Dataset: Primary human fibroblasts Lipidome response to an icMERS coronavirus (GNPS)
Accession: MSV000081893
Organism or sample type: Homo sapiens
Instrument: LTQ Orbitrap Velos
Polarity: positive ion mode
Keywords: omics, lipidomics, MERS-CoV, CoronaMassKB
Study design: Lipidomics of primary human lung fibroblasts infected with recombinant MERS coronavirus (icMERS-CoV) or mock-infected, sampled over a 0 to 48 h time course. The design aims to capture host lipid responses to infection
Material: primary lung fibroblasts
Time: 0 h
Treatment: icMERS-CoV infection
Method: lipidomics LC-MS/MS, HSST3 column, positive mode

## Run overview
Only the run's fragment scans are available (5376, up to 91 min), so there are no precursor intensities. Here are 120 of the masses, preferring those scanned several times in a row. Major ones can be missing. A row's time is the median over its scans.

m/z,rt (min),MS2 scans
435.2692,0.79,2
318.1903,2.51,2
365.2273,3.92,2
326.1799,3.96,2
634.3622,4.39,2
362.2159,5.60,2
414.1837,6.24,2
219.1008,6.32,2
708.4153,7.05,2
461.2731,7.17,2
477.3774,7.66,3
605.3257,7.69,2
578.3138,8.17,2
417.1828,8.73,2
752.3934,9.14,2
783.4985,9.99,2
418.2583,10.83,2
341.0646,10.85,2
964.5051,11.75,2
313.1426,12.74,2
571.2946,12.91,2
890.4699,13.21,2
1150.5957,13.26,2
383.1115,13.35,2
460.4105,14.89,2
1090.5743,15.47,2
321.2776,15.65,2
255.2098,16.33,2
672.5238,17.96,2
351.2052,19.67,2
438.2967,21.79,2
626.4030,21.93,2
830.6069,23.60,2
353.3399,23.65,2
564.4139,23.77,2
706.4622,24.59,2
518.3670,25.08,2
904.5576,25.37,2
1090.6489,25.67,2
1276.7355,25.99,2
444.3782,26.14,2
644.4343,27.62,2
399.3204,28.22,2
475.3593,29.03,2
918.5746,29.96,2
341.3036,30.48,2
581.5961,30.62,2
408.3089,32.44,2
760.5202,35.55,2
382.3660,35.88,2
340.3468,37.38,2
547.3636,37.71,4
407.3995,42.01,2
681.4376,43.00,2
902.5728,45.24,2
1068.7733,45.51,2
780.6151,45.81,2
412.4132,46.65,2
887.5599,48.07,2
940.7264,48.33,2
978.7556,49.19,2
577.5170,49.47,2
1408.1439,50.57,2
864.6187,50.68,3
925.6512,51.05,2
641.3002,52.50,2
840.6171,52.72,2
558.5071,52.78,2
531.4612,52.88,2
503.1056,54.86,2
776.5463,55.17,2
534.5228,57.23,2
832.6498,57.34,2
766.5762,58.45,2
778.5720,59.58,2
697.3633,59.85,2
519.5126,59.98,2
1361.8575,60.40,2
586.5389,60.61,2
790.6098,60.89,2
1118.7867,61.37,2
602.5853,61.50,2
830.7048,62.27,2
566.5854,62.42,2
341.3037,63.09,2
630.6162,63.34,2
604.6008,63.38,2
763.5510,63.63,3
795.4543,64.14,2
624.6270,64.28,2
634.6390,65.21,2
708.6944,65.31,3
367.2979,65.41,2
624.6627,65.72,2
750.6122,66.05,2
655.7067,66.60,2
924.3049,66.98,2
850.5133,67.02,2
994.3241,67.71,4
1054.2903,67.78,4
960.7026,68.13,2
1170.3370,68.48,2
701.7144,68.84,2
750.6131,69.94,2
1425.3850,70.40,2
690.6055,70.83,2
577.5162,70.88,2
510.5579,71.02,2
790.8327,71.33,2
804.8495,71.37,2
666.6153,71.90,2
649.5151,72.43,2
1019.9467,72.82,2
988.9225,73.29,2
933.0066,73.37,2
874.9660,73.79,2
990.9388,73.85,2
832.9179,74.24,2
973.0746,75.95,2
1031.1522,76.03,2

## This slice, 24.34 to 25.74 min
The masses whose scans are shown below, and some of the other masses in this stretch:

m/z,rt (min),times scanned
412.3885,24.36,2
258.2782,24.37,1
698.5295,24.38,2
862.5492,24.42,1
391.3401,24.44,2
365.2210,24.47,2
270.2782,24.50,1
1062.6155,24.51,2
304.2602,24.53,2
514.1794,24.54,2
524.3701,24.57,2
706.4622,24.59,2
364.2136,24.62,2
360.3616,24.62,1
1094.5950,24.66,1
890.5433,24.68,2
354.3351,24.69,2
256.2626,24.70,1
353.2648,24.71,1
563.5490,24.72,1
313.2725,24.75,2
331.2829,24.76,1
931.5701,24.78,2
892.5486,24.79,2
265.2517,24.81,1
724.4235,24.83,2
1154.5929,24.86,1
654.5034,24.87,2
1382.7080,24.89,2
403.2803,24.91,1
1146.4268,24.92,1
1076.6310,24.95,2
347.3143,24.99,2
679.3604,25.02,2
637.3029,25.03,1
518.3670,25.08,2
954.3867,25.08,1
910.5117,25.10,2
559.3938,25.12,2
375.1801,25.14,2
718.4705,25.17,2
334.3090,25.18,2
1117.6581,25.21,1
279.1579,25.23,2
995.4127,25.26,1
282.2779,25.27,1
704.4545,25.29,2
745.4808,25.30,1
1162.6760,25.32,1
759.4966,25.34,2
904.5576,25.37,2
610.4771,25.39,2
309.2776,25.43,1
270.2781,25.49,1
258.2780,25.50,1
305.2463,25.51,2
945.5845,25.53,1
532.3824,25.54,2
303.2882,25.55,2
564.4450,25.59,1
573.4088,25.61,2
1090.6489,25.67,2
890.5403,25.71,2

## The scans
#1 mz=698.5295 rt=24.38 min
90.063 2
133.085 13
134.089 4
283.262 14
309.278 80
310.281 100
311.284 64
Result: Best ion formula, uncertain: C36H74NO11+. The selected precursor is its M+2 isotope peak.

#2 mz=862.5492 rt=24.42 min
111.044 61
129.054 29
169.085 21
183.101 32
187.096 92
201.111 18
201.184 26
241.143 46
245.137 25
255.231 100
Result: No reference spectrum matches. No confident formula. Fragments with one fitting formula: 129.054 C6H9O3+, 111.044 C6H7O2+.

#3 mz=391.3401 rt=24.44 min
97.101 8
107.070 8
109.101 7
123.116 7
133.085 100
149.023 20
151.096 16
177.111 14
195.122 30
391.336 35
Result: [M+H]+ of C22H46O5; a weak lead is 2-[2-[2-(2-tetradecoxyethoxy)ethoxy]ethoxy]ethanol, CCCCCCCCCCCCCCOCCOCCOCCOCCO or something close to it. (p = 0.51). Class: Organooxygen compounds.
Peak formulas, by exact mass: 195.122 C8H19O5+; 151.096 C6H15O4+; 123.116 C9H15+; 109.101 C8H13+; 107.070 C4H11O3+; 97.101 C7H13+
Ranked candidates for C22H46O5 [M+H]+: 2-[2-[2-(2-tetradecoxyethoxy)ethoxy]ethoxy]ethanol, CCCCCCCCCCCCCCOCCOCCOCCOCCO: 21%; not listed: 79%

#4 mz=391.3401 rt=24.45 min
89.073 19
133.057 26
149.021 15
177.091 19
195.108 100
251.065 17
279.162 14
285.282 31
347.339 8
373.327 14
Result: The ion is C22H47O5+. This scan alone may not settle the call. Much of the strong signal is not assigned to this ion.

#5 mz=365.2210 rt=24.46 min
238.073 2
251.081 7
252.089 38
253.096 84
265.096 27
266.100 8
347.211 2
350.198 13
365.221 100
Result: [M+H]+ of C23H28N2O2; a weak lead is 1-(methylamino)-4-(octylamino)anthracene-9,10-dione, CCCCCCCCNc1ccc(NC)c2c1C(=O)c1ccccc1C2=O or something close to it. (p = 0.51). Class: Anthracenes.
Peak formulas, by exact mass: 365.221 C23H29N2O2+ (precursor); 350.198 C22H26N2O2+•; 265.096 C16H13N2O2+; 253.096 C15H13N2O2+; 252.089 C15H12N2O2+•; 251.081 C15H11N2O2+
Ranked candidates for C23H28N2O2 [M+H]+: 1-(methylamino)-4-(octylamino)anthracene-9,10-dione, CCCCCCCCNc1ccc(NC)c2c1C(=O)c1ccccc1C2=O: 40%; 1-(2-ethylhexylamino)-4-(methylamino)anthracene-9,10-dione, CCCCC(CC)CNc1ccc(NC)c2c1C(=O)c1ccccc1C2=O: 3%; not listed: 57%

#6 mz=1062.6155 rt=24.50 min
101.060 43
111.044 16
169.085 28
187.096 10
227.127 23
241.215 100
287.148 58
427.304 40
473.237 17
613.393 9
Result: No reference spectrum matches. No confident formula. Fragments with one fitting formula: 111.044 C6H7O2+, 101.060 C5H9O2+.

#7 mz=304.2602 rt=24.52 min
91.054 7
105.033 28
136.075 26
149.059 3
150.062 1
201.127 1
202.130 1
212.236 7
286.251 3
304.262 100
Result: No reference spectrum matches. Ranked ion formulas (unconfirmed): C18H35NNaO+ 0.10. Neutral losses: H2O to 286.251. Fragments with one fitting formula: 91.054 C7H7+.

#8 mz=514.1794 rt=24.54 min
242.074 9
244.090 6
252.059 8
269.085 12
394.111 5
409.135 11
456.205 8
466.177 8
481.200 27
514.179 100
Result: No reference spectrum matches. Ranked ion formulas (unconfirmed): C29H28N3O4S+ 0.08. Neutral losses: CH4S to 466.177.

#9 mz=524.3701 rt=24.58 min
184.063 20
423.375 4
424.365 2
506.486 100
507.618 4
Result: The ion is C26H55NO7P+. This scan alone may not settle the call. Much of the strong signal is not assigned to this ion.

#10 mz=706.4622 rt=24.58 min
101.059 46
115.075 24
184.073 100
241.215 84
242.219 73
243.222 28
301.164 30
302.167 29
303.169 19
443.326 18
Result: Best ion formula, uncertain: C36H69NO10P+. (p = 0.59). Class: Glycerophospholipids.
Peak formulas, by exact mass: 443.326 C25H48O4P+; 301.164 C15H25O6+; 241.215 C15H29O2+; 184.073 C5H15NO4P+; 115.075 C6H11O2+; 101.059 C5H9O2+

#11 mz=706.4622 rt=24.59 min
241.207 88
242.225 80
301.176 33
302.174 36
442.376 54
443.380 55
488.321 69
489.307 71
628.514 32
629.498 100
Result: Best ion formula, uncertain: C36H66NO12+. The selected precursor is its M+2 isotope peak.

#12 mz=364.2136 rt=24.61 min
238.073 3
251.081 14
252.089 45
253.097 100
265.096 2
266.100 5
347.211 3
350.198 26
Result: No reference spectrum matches. Ranked ion formulas (unconfirmed): C17H34NO5S+ 0.68. Top candidate: [M+H]+ of C17H33NO5S. If C17H34NO5S+: fragment formulas: 350.198 C16H32NO5S+, 252.089 C9H18NO5S+.

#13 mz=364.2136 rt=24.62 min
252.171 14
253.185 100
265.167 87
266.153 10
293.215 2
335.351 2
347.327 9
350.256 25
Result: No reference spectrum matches. Ranked ion formulas (unconfirmed): C17H34NO5S+ 0.62. Top candidate: [M+H]+ of C17H33NO5S.

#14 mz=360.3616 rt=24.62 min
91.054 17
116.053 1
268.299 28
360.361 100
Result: Cetalkonium, CCCCCCCCCCCCCCCC[N+](C)(C)Cc1ccccc1 or a close isomer (C25H46N, [M]+). (p = 0.95). Class: Benzene and substituted derivatives.
Peak formulas, by exact mass: 360.361 C25H46N+ (precursor); 268.299 C18H38N+ (loss of C7H8); 91.054 C7H7+
Ranked candidates for C25H46N [M]+: Cetalkonium, CCCCCCCCCCCCCCCC[N+](C)(C)Cc1ccccc1: 46%; not listed: 54%

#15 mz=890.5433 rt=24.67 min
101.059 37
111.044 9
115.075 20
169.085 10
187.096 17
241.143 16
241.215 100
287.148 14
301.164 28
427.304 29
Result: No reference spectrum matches. No confident formula. Fragments with one fitting formula: 115.075 C6H11O2+, 111.044 C6H7O2+, 101.059 C5H9O2+.

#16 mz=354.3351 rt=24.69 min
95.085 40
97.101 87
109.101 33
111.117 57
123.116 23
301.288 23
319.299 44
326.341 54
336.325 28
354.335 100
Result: The ion is C22H44NO2+. (p = 0.99).
Peak formulas, by exact mass: 354.335 C22H44NO2+ (precursor); 336.325 C22H42NO+ (loss of H2O); 326.341 C21H44NO+ (loss of CO); 319.299 C22H39O+ (loss of H2O + NH3); 301.288 C22H37+ (loss of 2 H2O + NH3); 123.116 C9H15+; 111.117 C8H15+; 109.101 C8H13+; 97.101 C7H13+; 95.085 C7H11+

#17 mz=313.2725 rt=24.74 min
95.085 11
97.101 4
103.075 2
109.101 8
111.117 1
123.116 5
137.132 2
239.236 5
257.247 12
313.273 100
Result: The ion is C19H37O3+. (p = 1.00). Class: Glycerolipids.
Peak formulas, by exact mass: 313.273 C19H37O3+ (precursor); 257.247 C16H33O2+ (loss of C3H4O); 239.236 C16H31O+ (loss of C3H6O2); 137.132 C10H17+; 123.116 C9H15+; 111.117 C8H15+; 109.101 C8H13+; 103.075 C5H11O2+; 97.101 C7H13+; 95.085 C7H11+

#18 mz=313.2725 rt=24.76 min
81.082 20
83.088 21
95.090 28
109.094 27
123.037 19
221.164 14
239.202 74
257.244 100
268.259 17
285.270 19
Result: The ion is C19H37O3+. This scan alone may not settle the call. Much of the strong signal is not assigned to this ion.

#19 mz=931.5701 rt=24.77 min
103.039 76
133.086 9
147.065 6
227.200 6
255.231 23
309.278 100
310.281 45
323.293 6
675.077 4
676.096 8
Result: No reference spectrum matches. No confident formula. Fragments with one fitting formula: 147.065 C6H11O4+, 133.086 C6H13O3+, 103.039 C4H7O3+.

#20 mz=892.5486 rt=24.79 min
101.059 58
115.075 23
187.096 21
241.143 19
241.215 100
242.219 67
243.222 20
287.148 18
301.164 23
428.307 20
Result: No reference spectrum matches. No confident formula. Fragments with one fitting formula: 115.075 C6H11O2+, 101.059 C5H9O2+.

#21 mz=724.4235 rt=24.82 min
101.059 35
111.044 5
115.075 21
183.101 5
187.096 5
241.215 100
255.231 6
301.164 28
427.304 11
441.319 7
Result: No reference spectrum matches. Ranked ion formulas (unconfirmed): C38H62NO12+ 0.60. If C38H62NO12+: assigned ions: 441.319 C25H45O6+, 427.304 C24H43O6+, 301.164 C15H25O6+, 255.231 C16H31O2+, 241.215 C15H29O2+, 187.096 C9H15O4+, 183.101 C10H15O3+, 115.075 C6H11O2+, 111.044 C6H7O2+, 101.059 C5H9O2+.

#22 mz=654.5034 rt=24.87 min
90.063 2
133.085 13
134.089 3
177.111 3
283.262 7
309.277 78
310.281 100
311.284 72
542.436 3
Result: Reads as inorganic or metal-containing ion. This scan alone may not settle the call. (p = 0.78)

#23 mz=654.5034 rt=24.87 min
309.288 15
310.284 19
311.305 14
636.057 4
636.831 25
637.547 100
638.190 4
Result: Reads as inorganic or metal-containing ion. (p = 0.80)

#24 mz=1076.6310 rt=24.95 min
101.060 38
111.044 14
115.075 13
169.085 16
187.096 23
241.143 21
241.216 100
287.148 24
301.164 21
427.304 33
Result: Best ion formula, uncertain: C54H94NO20+. (p = 0.51).
Peak formulas, by exact mass: 427.304 C24H43O6+; 301.164 C15H25O6+; 287.148 C14H23O6+; 241.216 C15H29O2+; 241.143 C13H21O4+; 187.096 C9H15O4+; 169.085 C9H13O3+; 115.075 C6H11O2+; 111.044 C6H7O2+; 101.060 C5H9O2+

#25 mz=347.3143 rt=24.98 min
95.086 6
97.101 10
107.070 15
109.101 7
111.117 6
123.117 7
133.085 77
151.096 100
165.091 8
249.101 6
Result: [M+H]+ of C20H42O4; a weak lead is 2-[2-(2-tetradecoxyethoxy)ethoxy]ethanol, CCCCCCCCCCCCCCOCCOCCOCCO or something close to it. (p = 0.68). Class: Organooxygen compounds.
Peak formulas, by exact mass: 151.096 C6H15O4+; 123.117 C9H15+; 111.117 C8H15+; 109.101 C8H13+; 107.070 C4H11O3+; 97.101 C7H13+; 95.086 C7H11+

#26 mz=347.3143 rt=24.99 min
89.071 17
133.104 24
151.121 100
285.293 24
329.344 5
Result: The ion is C20H43O4+. This scan alone may not settle the call. Much of the strong signal is not assigned to this ion.

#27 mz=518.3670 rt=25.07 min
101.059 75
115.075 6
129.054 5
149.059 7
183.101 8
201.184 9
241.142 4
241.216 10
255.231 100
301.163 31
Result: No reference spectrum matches. Ranked ion formulas (unconfirmed): C27H52NO8+ 0.85. If C27H52NO8+: fragment formulas: 301.163 C15H25O6+, 255.231 C16H31O2+, 241.216 C15H29O2+, 241.142 C13H21O4+, 201.184 C12H25O2+, 183.101 C10H15O3+, 149.059 C9H9O2+, 129.054 C6H9O3+, 115.075 C6H11O2+, 101.059 C5H9O2+.

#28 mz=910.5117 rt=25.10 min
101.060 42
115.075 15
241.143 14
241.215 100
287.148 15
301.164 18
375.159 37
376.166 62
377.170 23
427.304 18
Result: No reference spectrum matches. No confident formula. Fragments with one fitting formula: 115.075 C6H11O2+, 101.060 C5H9O2+.

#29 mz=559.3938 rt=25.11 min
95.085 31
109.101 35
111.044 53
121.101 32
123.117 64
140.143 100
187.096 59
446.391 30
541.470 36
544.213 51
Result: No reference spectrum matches. No confident formula. Fragments with one fitting formula: 140.143 C9H18N+, 123.117 C9H15+, 121.101 C9H13+, 111.044 C6H7O2+, 109.101 C8H13+, 95.085 C7H11+.

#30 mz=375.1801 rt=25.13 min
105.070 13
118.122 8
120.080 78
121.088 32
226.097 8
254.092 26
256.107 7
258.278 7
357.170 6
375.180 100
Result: C22H23N4O2+; most likely C22H22N4O2 as [M+H]+. No structure assigned. (p = 0.93).
Peak formulas, by exact mass: 375.180 C22H23N4O2+ (precursor); 357.170 C22H21N4O+ (loss of H2O); 256.107 C14H14N3O2+; 254.092 C14H12N3O2+; 226.097 C13H12N3O+; 121.088 C8H11N+•; 120.080 C8H10N+; 105.070 C8H9+
Ranked candidates for C22H22N4O2 [M+H]+: 4,6-bis[(2,4-dimethylphenyl)diazenyl]benzene-1,3-diol, Cc1ccc(N=Nc2cc(N=Nc3ccc(C)cc3C)c(O)cc2O)c(C)c1: 10%; Cc1ccc(NN=c2ccc(=O)c(=NNc3ccc(C)cc3C)c2=O)c(C)c1: 10%; not listed: 80%

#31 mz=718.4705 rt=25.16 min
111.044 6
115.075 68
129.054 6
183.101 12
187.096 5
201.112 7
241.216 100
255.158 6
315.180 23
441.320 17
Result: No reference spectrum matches. Ranked ion formulas (unconfirmed): C37H68NO12+ 0.71. Top candidate: [M+NH4]+ of C37H64O12. If C37H68NO12+: peaks explained: 441.320 C25H45O6+, 315.180 C16H27O6+, 255.158 C14H23O4+, 241.216 C15H29O2+, 201.112 C10H17O4+, 187.096 C9H15O4+, 183.101 C10H15O3+, 129.054 C6H9O3+, 115.075 C6H11O2+, 111.044 C6H7O2+.

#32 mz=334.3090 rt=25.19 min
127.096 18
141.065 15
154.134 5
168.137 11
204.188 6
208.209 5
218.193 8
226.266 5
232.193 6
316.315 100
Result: The ion is C22H40NO+. This scan alone may not settle the call. Much of the strong signal is not assigned to this ion.

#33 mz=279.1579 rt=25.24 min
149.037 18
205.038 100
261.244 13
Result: The ion is C16H23O4+. This scan alone may not settle the call. Much of the strong signal is not assigned to this ion.

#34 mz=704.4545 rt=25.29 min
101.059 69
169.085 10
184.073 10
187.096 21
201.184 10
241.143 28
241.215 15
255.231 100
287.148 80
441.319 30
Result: Best ion formula, uncertain: C36H66NO12+. (p = 0.51).
Peak formulas, by exact mass: 441.319 C25H45O6+; 287.148 C14H23O6+; 255.231 C16H31O2+; 241.215 C15H29O2+; 241.143 C13H21O4+; 201.184 C12H25O2+; 187.096 C9H15O4+; 169.085 C9H13O3+; 101.059 C5H9O2+

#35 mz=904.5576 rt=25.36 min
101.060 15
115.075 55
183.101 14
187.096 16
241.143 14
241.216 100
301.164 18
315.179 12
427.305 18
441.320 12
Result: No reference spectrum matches. No confident formula. Fragments with one fitting formula: 115.075 C6H11O2+, 101.060 C5H9O2+.

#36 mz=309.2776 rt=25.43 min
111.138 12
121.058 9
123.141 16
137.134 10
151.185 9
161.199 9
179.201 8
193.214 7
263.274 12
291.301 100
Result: Best ion formula, uncertain: C20H37O2+. Much of the strong signal is not assigned to this ion.

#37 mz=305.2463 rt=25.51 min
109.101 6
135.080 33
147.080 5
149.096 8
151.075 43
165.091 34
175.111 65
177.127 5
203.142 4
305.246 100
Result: The ion is C20H33O2+. (p = 1.00).
Peak formulas, by exact mass: 305.246 C20H33O2+ (precursor); 203.142 C14H19O+; 177.127 C12H17O+; 175.111 C12H15O+; 165.091 C10H13O2+; 151.075 C9H11O2+; 149.096 C10H13O+; 147.080 C10H11O+; 135.080 C9H11O+; 109.101 C8H13+

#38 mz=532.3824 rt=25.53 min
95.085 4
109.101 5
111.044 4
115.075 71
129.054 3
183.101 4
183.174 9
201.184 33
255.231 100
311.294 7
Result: C28H54NO8+; most likely C28H50O8 as [M+NH4]+. No structure assigned. (p = 0.96).
Peak formulas, by exact mass: 311.294 C20H39O2+; 255.231 C16H31O2+; 201.184 C12H25O2+; 183.174 C12H23O+; 183.101 C10H15O3+; 115.075 C6H11O2+; 109.101 C8H13+

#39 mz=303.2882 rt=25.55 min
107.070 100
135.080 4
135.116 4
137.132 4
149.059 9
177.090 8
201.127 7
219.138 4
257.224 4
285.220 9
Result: Best ion formula, uncertain: C18H39O3+. (p = 0.81).
Peak formulas, by exact mass: 137.132 C10H17+; 107.070 C4H11O3+
Ranked candidates for C18H38O3 [M+H]+: 5-butoxyperoxy-5-butyldecane, CCCCCC(CCCC)(CCCC)OOOCCCC: 13%; 2-(2-tetradecan-7-yloxyethoxy)ethanol, CCCCCCCC(CCCCCC)OCCOCCO: 6%; not listed: 81%

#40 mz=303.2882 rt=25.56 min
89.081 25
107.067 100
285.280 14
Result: Best ion formula, uncertain: C18H39O3+. This scan alone may not settle the call. Much of the strong signal is not assigned to this ion.

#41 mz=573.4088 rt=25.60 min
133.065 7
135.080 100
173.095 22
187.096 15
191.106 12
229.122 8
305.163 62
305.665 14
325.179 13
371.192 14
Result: The ion is C30H57N2O8+. This ion alone may not settle the call. (p = 0.96).
Peak formulas, by exact mass: 371.192 C18H29NO7+•; 305.163 C20H21N2O+; 229.122 C15H17O2+; 191.106 C12H15O2+; 187.096 C9H15O4+; 173.095 C12H13O+; 135.080 C9H11O+; 133.065 C9H9O+

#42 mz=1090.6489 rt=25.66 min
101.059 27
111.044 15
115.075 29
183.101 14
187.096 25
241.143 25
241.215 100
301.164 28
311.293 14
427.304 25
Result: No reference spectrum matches. No confident formula. Fragments with one fitting formula: 115.075 C6H11O2+, 111.044 C6H7O2+, 101.059 C5H9O2+.

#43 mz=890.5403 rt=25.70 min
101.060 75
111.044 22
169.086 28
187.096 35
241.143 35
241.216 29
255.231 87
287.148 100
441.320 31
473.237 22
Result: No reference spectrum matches. No confident formula. Fragments with one fitting formula: 111.044 C6H7O2+, 101.060 C5H9O2+.

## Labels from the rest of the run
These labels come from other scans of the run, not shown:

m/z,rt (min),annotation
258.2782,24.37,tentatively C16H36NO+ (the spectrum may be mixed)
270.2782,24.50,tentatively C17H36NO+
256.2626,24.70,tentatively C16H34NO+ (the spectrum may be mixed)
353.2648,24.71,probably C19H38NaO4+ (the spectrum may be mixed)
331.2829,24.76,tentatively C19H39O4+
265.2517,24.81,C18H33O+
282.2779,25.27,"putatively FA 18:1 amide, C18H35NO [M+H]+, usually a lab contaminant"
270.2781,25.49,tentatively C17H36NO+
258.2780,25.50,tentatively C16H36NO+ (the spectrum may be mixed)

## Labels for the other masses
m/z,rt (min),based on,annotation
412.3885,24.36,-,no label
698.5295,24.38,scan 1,perhaps an isotope peak of C36H74NO11+
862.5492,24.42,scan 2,no label
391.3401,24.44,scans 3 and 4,"tentatively 2-[2-[2-(2-tetradecoxyethoxy)ethoxy]ethoxy]ethanol or an isomer, C22H46O5 [M+H]+, usually a lab contaminant"
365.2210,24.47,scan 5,"tentatively 1-(methylamino)-4-(octylamino)anthracene-9,10-dione or an isomer, C23H28N2O2 [M+H]+, usually a lab contaminant"
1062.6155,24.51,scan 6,no label
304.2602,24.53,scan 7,no label
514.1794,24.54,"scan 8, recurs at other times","no label (perhaps background, or a peak's tail)"
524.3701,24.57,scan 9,probably C26H55NO7P+ (the spectrum may be mixed)
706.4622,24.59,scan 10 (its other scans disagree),tentatively C36H69NO10P+
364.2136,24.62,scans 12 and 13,no label
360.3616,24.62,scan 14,"Cetalkonium or an isomer, C25H46N [M]+, usually a lab contaminant"
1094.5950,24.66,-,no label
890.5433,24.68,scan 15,no label
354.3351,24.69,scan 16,C22H44NO2+
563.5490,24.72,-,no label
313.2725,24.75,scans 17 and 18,C19H37O3+
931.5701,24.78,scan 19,no label
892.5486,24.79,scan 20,no label
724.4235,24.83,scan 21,no label
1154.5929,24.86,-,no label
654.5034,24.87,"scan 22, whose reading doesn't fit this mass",no label
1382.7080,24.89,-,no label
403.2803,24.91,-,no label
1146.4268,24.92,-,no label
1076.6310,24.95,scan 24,tentatively C54H94NO20+
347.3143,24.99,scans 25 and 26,"tentatively 2-[2-(2-tetradecoxyethoxy)ethoxy]ethanol or an isomer, C20H42O4 [M+H]+, usually a lab contaminant"
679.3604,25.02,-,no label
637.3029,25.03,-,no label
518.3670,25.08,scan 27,no label
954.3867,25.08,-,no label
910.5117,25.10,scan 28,no label
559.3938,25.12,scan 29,no label
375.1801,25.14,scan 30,probably C22H22N4O2 [M+H]+
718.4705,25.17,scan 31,no label
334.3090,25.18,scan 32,probably C22H40NO+ (the spectrum may be mixed)
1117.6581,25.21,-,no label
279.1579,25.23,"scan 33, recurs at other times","probably C16H23O4+ (the spectrum may be mixed) (perhaps background, or a peak's tail)"
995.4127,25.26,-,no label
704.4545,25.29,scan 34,tentatively C36H66NO12+
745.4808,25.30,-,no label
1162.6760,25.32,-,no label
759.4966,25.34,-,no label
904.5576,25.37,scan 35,no label
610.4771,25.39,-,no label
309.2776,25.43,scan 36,tentatively C20H37O2+ (the spectrum may be mixed)
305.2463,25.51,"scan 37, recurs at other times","C20H33O2+ (perhaps background, or a peak's tail)"
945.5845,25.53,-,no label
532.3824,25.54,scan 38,probably C28H50O8 [M+NH4]+
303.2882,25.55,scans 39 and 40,tentatively C18H39O3+
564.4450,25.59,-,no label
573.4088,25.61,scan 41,probably C30H57N2O8+
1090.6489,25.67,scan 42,no label
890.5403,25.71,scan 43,no label